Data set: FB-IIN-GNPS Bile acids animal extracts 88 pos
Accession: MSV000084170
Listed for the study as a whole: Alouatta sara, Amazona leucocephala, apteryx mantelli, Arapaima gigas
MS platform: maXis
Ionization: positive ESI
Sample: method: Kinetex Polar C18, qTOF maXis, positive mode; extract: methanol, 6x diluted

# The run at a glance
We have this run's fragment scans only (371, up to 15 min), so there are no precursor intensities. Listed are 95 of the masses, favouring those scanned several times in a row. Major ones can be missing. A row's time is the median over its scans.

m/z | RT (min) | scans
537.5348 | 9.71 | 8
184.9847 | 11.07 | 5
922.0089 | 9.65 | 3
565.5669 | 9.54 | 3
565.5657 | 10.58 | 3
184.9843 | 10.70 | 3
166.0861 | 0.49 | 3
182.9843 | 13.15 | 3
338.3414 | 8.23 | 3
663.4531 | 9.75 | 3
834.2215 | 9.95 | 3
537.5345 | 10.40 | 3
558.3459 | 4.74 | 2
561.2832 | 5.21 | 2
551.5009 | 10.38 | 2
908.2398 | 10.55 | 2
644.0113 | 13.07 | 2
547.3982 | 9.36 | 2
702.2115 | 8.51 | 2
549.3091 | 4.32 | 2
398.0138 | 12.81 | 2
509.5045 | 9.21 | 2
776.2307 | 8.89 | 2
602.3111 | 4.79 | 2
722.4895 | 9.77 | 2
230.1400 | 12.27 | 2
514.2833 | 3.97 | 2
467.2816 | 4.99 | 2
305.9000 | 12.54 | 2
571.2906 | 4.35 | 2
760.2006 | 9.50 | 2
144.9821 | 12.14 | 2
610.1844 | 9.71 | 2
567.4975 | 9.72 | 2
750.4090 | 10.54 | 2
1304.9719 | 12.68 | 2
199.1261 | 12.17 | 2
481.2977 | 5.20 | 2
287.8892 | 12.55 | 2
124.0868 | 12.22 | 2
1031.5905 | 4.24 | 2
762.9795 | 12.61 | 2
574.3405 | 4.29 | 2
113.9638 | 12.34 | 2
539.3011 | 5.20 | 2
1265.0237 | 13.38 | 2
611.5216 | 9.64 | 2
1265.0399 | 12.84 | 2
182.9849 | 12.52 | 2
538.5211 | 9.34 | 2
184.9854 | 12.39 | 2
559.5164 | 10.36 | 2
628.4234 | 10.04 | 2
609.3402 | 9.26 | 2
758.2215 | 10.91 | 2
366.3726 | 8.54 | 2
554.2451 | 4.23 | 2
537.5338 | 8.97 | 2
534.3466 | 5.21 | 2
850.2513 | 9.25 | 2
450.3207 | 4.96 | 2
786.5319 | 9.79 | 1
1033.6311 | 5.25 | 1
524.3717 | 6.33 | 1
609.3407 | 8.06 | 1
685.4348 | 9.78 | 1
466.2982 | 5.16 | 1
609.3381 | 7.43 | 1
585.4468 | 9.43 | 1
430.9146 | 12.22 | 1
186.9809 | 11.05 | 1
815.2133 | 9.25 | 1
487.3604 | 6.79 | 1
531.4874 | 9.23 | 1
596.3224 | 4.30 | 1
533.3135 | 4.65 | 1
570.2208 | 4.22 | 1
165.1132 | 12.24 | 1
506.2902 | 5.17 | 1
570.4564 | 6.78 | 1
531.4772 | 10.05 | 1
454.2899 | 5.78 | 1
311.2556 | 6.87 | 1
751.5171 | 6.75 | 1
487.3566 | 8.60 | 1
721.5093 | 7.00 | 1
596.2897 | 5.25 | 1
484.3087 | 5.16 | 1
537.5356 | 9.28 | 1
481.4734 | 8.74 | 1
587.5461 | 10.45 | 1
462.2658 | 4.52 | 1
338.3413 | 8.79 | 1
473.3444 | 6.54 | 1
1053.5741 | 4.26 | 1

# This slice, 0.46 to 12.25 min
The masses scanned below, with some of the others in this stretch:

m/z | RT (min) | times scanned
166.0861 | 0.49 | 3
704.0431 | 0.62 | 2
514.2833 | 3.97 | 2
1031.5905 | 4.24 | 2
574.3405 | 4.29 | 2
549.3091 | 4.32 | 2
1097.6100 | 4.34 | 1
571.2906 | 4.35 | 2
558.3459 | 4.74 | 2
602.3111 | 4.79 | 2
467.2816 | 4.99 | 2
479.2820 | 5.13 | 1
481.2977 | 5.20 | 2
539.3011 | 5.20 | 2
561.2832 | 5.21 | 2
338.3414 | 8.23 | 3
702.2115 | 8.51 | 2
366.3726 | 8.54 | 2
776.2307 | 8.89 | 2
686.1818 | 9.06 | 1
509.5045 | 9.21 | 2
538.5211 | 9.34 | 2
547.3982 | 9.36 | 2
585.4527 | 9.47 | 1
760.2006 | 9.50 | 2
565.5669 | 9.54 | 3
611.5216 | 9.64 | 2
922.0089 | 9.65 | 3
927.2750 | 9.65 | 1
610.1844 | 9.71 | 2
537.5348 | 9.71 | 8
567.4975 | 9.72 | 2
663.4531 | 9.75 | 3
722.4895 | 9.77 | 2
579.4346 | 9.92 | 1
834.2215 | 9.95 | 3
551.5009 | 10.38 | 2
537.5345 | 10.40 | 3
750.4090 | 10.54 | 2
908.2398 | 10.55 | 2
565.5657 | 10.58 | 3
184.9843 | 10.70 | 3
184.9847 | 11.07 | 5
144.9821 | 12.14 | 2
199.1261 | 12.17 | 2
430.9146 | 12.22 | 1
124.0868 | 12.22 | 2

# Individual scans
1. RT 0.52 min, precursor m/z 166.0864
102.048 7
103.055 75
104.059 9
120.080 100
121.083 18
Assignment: C9H12NO2+; most likely C9H11NO2 as [M+H]+. No structure assigned. A better scan would help confirm this.
Possible structures (probability): Phenylalanine, NC(Cc1ccccc1)C(=O)O as [M+H]+, p=29%; Cinnamic acid, O=C(O)C=Cc1ccccc1 as [M+NH4]+, p=11%; none of these, p=60%
Fragment ions: 103.055: C8H7+ (CH5NO2 lost); 120.080: C8H10N+ (CH2O2 lost)

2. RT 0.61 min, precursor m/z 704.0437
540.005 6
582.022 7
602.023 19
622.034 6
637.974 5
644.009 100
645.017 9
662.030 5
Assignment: Formula C19H21ClF3N3O20 ([M+H]+), rings plus double bonds: 9. No structure assigned.
Fragment ions: 622.034: C18H19ClF2N3O17+ (CH3FO3 lost); 637.974: C17H12ClF3N3O18+; 644.009: C18H18ClF3NO19+ (CH4N2O lost); 662.030: C17H20ClF3N3O19+ (C2H2O lost)

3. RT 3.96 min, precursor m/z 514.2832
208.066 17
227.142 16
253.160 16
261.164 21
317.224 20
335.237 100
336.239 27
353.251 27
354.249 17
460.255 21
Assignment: C26H44NO7S+; most likely C26H43NO7S as [M+H]+. No structure assigned. Likely class: Steroids and steroid derivatives.
Possible structures for C26H43NO7S [M+H]+ (probability): 7-oxo-taurodeoxycholate, CC(CCC(=O)NCCS(=O)(=O)O)C1CCC2C3C(=O)CC4CC(O)CCC4(C)C3CC(O)C12C, p=49%; CC(CCC(=O)NCCS(=O)(=O)O)C1CCC23C4C(CC(O)C12C)C1(C)CCC(O)CC1CC43O, p=3%; none of these, p=48%
Fragment ions: 227.142: C16H19O+; 253.160: C18H21O+; 261.164: C20H21+; 335.237: C24H31O+; 353.251: C21H37O2S+; 354.249: C16H36NO7+

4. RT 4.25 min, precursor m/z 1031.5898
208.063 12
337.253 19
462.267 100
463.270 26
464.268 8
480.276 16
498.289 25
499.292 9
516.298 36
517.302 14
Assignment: Composition C52H91N2O14S2+; not identified further. Likely class: Steroids and steroid derivatives.
Fragment ions: 208.063: C7H14NO4S+; 462.267: C26H40NO4S+; 464.268: C22H42NO7S+

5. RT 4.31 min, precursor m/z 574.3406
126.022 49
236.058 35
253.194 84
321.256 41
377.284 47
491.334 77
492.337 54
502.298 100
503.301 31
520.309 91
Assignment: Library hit: CC(CCC(O)C(C)C(=O)NCCS(=O)(=O)O)C1CCC2C3C(O)CC4CC(O)CCC4(C)C3CC(O)C12C; C29H51NO8S; [M+H]+.
Fragment ions: 126.022: C2H8NO3S+; 236.058: C8H14NO5S+; 253.194: C19H25+; 377.284: C27H37O+; 502.298: C29H44NO4S+; 520.309: C29H46NO5S+ (3 H2O lost)

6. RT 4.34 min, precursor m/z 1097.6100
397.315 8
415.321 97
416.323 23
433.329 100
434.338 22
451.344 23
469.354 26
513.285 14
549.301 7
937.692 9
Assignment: Ion formula probably C54H97O18S2+.
Fragment ions: 415.321: C27H43O3+; 433.329: C27H45O4+; 434.338: C27H46O4+•

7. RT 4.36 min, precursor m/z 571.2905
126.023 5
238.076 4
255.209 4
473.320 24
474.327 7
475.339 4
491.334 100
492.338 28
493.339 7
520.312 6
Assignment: C27H48NaO9S+; most likely C27H48O9S as [M+Na]+. No structure assigned. Likely class: Steroids and steroid derivatives.
Fragment ions: 475.339: C27H48NaO5+ (O4S lost); 491.334: C27H48NaO6+ (SO3 lost)

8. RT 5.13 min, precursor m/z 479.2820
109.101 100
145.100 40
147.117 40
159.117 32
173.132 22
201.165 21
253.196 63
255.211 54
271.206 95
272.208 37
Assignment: Ion formula probably C27H43O5S+.
Fragment ions: 109.101: C8H13+; 145.100: C11H13+; 147.117: C11H15+; 159.117: C12H15+; 173.132: C13H17+; 253.196: C19H25+; 255.211: C19H27+; 271.206: C19H27O+

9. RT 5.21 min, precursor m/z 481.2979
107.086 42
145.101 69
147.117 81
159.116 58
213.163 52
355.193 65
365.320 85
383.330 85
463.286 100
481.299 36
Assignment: Composition C27H45O5S+; not identified further. Likely class: Steroids and steroid derivatives.
Fragment ions: 145.101: C11H13+; 147.117: C11H15+; 159.116: C12H15+; 213.163: C16H21+; 355.193: C19H31O4S+; 383.330: C27H43O+ (H2O4S lost); 463.286: C27H43O4S+ (H2O lost); 481.299: C27H45O5S+ (precursor)

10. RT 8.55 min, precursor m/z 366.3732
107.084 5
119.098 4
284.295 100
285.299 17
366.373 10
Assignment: Composition C24H48NO+; not identified further.
Possible structures for C24H47NO [M+H]+ (probability): N-cyclohexyloctadecanamide, CCCCCCCCCCCCCCCCCC(=O)NC1CCCCC1, p=13%; N-(3-ethylcyclobutyl)octadecanamide, CCCCCCCCCCCCCCCCCC(=O)NC1CC(CC)C1, p=4%; N-cyclohexyl-7-ethyl-2-pentylundecanamide, CCCCCC(CCCCC(CC)CCCC)C(=O)NC1CCCCC1, p=3%; none of these, p=80%
Fragment ions: 284.295: C18H38NO+ (C6H10 lost); 366.373: C24H48NO+ (precursor)

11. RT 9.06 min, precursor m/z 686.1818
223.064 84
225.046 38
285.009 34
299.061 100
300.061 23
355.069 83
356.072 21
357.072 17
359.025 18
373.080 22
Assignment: Reads as siloxane background ion.

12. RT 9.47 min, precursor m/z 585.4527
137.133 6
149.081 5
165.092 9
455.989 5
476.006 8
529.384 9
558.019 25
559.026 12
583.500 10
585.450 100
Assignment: Fragments with one fitting formula: 149.081 C6H13O4+, 137.133 C10H17+. Formula: undetermined. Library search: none.

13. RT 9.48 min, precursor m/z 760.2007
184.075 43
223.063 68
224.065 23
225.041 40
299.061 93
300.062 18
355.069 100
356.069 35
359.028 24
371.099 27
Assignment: Reads as siloxane background ion.

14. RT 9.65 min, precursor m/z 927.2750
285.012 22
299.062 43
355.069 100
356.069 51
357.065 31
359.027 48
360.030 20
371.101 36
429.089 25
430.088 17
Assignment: Reads as siloxane background ion.

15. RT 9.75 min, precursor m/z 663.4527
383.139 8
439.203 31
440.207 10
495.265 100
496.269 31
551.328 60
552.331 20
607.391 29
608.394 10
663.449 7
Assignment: [M+H]+, C42H63O4P, CC(C)(C)c1ccc(OP(=O)(Oc2ccc(C(C)(C)C)cc2C(C)(C)C)Oc2ccc(C(C)(C)C)cc2C(C)(C)C)c(C(C)(C)C)c1, Tris(2,4-di-tert-butylphenyl)phosphate [level 2]. Compound class: Organic phosphoric acids and derivatives.
Fragment ions: 383.139: C22H24O4P+; 439.203: C26H32O4P+; 495.265: C30H40O4P+; 551.328: C34H48O4P+; 607.391: C38H56O4P+ (C4H8 lost); 663.449: C42H64O4P+ (precursor)

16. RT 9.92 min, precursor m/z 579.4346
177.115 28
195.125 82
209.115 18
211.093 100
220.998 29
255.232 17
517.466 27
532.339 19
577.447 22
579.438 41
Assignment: Formula: undetermined. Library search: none.

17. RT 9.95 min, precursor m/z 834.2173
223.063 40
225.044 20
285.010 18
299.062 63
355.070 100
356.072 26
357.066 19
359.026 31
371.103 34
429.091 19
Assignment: Reads as siloxane background ion.

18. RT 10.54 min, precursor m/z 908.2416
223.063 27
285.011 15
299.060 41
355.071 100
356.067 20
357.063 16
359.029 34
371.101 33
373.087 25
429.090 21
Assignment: Reads as siloxane background ion.

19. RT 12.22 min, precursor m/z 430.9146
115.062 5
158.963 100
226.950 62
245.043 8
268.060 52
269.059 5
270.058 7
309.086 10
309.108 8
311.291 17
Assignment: Reads as salt cluster ion.

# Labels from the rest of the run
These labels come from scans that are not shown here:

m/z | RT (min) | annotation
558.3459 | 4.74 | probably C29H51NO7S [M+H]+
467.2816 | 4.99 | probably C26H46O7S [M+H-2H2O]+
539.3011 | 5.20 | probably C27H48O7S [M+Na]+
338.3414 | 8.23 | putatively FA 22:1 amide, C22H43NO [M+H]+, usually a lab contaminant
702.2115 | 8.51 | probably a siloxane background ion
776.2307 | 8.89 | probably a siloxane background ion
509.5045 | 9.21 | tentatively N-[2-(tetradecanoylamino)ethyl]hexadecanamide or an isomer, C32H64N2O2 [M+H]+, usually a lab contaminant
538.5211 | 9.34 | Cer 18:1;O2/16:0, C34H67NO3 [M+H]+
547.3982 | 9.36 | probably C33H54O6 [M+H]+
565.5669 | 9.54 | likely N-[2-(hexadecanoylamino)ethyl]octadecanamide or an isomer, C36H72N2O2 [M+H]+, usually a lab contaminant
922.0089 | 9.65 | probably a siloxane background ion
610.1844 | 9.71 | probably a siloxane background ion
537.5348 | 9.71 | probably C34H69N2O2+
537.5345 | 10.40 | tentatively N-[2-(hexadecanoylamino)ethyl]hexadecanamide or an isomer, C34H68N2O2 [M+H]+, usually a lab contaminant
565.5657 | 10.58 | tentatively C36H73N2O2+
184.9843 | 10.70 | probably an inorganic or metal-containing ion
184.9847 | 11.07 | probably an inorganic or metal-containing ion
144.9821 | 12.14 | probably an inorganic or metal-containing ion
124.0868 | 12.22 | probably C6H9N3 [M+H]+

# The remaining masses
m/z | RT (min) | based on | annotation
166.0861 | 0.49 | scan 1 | probably C9H11NO2 [M+H]+
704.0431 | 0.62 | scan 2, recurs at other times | probably C19H21ClF3N3O20 [M+H]+ (perhaps background, or a peak's tail)
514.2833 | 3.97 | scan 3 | probably C26H43NO7S [M+H]+
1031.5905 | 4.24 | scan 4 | C52H91N2O14S2+
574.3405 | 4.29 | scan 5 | putatively CC(CCC(O)C(C)C(=O)NCCS(=O)(=O)O)C1CCC2C3C(O)CC4CC(O)CCC4(C)C3CC(O)C12C, C29H51NO8S [M+H]+
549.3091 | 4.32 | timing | probably [M+H]+ of the molecule that gives 571.2906 (C27H48O9S)
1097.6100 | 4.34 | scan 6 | tentatively C54H97O18S2+
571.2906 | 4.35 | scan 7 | probably C27H48O9S [M+Na]+
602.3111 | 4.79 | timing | probably [M+2Na-H]+ of the molecule that gives 558.3459 (C29H51NO7S)
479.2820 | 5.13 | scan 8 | tentatively C27H43O5S+
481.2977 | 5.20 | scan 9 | C27H45O5S+
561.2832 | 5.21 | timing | probably [M+2Na-H]+ of the molecule that gives 539.3011 (C27H48O7S)
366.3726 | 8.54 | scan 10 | C24H48NO+
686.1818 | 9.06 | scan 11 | probably a siloxane background ion
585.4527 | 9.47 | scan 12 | unlabelled
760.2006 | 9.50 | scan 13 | probably a siloxane background ion
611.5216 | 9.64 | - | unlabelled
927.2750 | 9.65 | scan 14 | probably a siloxane background ion
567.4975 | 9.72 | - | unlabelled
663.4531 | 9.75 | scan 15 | putatively Tris(2,4-di-tert-butylphenyl)phosphate, C42H63O4P [M+H]+, usually a lab contaminant
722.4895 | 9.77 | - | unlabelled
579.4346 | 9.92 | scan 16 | unlabelled
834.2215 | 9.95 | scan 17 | probably a siloxane background ion
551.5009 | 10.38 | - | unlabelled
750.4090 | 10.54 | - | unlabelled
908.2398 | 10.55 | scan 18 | probably a siloxane background ion
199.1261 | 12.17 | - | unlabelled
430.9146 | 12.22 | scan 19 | probably a salt cluster ion

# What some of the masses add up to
- At 4.35 min, 2 masses probably come from one molecule, C27H48O9S: 571.2906 [M+Na]+ and 549.3091 [M+H]+.
- At 4.74 min, 2 masses probably come from one molecule, C29H51NO7S: 558.3459 [M+H]+ and 602.3111 [M+2Na-H]+.
- At 5.20 min, 2 masses probably come from one molecule, C27H48O7S: 539.3011 [M+Na]+ and 561.2832 [M+2Na-H]+.